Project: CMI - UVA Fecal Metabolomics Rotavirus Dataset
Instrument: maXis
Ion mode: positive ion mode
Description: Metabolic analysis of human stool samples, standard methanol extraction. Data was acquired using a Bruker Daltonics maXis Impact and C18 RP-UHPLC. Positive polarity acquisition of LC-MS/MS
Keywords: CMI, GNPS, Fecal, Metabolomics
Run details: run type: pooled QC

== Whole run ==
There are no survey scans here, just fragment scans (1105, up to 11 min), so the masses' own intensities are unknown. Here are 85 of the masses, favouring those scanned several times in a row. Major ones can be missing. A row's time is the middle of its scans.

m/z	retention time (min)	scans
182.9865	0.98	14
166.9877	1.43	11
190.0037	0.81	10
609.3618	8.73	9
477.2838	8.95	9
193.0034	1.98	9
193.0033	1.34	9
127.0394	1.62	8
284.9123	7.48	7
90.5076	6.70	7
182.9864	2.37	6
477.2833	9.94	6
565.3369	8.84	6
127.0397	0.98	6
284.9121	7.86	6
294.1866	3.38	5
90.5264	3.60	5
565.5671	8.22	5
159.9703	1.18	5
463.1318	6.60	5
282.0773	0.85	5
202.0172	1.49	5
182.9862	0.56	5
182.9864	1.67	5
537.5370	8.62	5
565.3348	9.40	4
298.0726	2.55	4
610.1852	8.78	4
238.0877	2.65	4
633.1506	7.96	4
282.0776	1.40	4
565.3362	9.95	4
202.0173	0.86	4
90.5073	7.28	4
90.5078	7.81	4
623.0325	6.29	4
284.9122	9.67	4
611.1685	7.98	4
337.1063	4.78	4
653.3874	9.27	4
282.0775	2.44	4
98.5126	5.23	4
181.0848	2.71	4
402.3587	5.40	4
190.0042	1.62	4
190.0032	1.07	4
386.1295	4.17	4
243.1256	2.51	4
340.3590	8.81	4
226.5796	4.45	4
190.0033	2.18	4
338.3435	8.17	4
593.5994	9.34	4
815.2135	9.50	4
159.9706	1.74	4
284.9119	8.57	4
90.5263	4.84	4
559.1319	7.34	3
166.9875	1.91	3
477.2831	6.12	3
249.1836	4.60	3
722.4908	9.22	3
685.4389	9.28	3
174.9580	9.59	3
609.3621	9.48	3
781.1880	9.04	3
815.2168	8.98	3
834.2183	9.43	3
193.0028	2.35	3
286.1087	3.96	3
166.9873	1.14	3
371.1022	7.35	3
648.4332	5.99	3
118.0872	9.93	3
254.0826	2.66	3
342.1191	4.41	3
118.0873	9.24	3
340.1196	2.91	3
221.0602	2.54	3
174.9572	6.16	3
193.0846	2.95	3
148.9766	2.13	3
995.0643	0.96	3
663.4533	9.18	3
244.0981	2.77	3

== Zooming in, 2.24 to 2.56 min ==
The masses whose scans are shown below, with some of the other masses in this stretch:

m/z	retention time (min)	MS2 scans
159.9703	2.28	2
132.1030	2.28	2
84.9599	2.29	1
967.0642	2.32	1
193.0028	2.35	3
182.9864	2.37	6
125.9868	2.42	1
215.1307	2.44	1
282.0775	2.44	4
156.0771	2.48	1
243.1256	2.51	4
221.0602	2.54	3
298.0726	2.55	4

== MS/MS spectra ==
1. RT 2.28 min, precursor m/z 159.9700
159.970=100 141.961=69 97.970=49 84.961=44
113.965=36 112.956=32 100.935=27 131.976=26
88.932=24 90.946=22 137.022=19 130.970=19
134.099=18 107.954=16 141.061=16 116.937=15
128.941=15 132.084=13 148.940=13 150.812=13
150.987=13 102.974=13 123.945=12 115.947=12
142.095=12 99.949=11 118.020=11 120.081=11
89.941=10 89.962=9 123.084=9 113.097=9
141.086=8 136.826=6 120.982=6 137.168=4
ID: Reads as inorganic or metal-containing ion. (p = 0.65)

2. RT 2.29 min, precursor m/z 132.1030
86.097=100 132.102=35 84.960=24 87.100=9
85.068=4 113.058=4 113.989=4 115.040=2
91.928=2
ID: C6H14NO2+; most likely C6H13NO2 as [M+H]+. No structure assigned. A better scan would help confirm this. (p = 0.74).
Peak assignments: 132.102 C6H14NO2+ precursor; 86.097 C5H12N+ (CH2O2 lost)
Chance of each structure for C6H13NO2 [M+H]+: Leucine, CC(C)CC(N)C(=O)O, p=44%; Isoleucine, CCC(C)C(N)C(=O)O, p=4%; not listed, p=52%

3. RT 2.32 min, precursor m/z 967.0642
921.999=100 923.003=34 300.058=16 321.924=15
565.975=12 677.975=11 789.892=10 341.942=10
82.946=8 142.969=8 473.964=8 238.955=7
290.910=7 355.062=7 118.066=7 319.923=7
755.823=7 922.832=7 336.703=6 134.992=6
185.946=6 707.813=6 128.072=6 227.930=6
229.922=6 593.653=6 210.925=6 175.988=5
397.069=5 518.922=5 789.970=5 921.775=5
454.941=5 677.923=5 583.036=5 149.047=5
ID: Formula: undetermined. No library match.

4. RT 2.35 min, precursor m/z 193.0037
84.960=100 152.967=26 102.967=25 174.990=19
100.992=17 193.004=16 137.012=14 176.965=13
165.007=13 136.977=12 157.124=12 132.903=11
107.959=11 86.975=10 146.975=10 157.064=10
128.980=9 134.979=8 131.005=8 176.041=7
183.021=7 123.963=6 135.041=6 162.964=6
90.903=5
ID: Reads as inorganic or metal-containing ion. (p = 0.65)

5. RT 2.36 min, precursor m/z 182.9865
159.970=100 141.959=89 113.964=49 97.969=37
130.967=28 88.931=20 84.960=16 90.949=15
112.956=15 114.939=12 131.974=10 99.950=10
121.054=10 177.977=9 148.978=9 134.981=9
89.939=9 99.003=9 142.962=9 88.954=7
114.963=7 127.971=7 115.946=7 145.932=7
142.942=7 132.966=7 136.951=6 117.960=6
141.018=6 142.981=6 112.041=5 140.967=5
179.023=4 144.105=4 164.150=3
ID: Reads as inorganic or metal-containing ion. (p = 0.65)

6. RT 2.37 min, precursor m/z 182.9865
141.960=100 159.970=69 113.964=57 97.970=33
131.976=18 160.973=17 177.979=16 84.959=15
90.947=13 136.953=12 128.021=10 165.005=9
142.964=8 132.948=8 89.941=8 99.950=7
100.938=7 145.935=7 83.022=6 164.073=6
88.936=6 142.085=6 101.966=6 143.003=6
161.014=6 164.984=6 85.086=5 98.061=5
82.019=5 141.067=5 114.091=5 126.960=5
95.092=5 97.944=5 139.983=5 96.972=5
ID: Reads as inorganic or metal-containing ion. (p = 0.80)

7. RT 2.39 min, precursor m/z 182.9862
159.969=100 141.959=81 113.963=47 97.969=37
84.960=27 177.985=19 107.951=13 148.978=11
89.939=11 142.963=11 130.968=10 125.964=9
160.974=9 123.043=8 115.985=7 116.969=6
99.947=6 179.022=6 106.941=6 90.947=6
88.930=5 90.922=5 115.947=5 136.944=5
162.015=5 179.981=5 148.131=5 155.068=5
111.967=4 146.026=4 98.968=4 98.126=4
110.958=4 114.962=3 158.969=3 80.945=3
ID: Reads as inorganic or metal-containing ion. (p = 0.80)

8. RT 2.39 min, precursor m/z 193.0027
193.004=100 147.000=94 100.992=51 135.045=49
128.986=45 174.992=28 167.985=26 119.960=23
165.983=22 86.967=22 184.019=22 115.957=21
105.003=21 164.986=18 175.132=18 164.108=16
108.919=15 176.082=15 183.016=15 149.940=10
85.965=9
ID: Losses from the precursor: H2O to 174.992, CH2O2 + H2O to 128.986. Formula: undetermined. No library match.

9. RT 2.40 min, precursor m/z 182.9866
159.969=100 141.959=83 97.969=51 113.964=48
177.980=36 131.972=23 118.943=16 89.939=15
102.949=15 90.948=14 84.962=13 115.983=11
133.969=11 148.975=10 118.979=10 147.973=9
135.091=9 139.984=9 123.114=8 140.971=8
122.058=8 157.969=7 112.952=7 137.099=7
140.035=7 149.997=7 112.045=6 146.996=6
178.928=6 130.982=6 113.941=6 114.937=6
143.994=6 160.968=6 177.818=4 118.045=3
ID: Reads as inorganic or metal-containing ion. (p = 0.80)

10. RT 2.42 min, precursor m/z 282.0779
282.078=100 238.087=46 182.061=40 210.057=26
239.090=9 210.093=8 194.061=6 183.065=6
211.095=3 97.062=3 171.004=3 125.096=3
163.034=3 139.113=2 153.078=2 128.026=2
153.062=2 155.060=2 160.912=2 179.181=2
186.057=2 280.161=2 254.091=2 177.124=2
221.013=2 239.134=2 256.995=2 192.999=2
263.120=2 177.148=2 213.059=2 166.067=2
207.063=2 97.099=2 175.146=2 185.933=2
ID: Losses from the precursor: CO2 to 238.087. Ranked ion formulas (unconfirmed): C11H15F3NO2S+, score 0.85; C13H13FNO5+, score 0.08. Top candidate: [M+H]+ of C11H14F3NO2S. Under C11H15F3NO2S+: fragments: 238.087 C10H15F3NS+, 210.093 C11H13FNO2+, 210.057 C8H11F3NS+, 186.057 C6H11F3NS+, 182.061 C9H9FNO2+, 139.113 C9H15O+, 125.096 C8H13O+. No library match.

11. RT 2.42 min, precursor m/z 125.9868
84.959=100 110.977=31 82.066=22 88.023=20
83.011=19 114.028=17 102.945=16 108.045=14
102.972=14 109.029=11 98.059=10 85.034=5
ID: Reads as inorganic or metal-containing ion. A better scan would help confirm this. (p = 0.77)

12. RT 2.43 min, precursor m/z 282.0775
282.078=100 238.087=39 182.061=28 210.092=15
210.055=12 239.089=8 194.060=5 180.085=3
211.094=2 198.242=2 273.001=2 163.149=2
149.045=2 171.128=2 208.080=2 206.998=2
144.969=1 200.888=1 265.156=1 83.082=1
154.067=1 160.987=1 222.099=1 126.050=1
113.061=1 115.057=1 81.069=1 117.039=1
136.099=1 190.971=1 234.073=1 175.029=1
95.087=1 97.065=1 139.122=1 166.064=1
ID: Losses from the precursor: CO2 to 238.087. Ranked ion formulas (unconfirmed): C16H12NO4+, score 0.70. Under C16H12NO4+: assigned product ions: 238.087 C15H12NO2+, 210.092 C14H12NO+, 210.055 C13H8NO2+, 194.060 C13H8NO+, 182.061 C12H8NO+. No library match.

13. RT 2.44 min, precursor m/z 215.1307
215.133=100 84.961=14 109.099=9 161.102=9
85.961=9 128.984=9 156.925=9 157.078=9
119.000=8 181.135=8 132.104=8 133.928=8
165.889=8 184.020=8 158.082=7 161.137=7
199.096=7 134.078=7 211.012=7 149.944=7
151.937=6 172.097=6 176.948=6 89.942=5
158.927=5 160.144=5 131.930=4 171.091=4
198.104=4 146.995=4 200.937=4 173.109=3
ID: Losses from the precursor: NH3 to 198.104. Formula: undetermined. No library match.

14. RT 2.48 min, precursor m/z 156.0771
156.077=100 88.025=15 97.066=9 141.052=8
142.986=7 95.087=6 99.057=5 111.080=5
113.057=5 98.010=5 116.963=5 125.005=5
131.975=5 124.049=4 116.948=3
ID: Ion formula probably C6H10N3O2+. This spectrum alone may not be enough to confirm it.

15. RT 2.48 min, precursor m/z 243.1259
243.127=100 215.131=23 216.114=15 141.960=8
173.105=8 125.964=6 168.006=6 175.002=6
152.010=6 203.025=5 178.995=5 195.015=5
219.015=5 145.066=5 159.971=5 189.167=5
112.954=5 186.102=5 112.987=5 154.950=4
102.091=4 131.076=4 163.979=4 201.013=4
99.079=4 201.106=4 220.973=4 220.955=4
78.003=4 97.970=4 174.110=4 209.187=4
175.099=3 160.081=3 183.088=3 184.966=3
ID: Losses from the precursor: HCN to 216.114, CO to 215.131. Formula: undetermined. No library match.

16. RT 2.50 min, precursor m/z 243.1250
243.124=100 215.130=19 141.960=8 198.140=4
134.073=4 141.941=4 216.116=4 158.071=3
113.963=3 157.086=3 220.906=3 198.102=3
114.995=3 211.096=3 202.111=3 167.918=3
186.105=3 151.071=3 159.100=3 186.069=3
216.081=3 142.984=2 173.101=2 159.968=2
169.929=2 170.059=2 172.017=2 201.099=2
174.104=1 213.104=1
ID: Losses from the precursor: CO to 215.130, CH3NO to 198.102. Formula: undetermined. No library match.

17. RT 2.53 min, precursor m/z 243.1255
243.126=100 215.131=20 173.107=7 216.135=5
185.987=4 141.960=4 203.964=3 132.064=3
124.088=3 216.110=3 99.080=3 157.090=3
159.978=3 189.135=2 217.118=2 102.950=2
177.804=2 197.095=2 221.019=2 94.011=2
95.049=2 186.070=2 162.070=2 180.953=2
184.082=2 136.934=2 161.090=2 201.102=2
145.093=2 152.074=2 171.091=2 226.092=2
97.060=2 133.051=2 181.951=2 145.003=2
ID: Losses from the precursor: CO to 215.131. Formula: undetermined. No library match.

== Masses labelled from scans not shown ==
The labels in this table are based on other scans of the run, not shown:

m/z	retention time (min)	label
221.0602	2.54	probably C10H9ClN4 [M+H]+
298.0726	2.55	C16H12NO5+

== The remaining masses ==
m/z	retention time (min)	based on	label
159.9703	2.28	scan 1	probably an inorganic or metal-containing ion
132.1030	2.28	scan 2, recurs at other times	probably C6H13NO2 [M+H]+ (perhaps background, or a peak's tail)
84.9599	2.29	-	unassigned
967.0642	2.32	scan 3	unassigned
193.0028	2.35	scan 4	probably an inorganic or metal-containing ion
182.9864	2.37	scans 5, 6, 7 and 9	probably an inorganic or metal-containing ion
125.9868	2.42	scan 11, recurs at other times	probably an inorganic or metal-containing ion (perhaps background, or a peak's tail)
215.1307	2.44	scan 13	unassigned
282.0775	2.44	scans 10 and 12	unassigned
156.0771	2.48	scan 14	tentatively C6H10N3O2+
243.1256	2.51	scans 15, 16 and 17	unassigned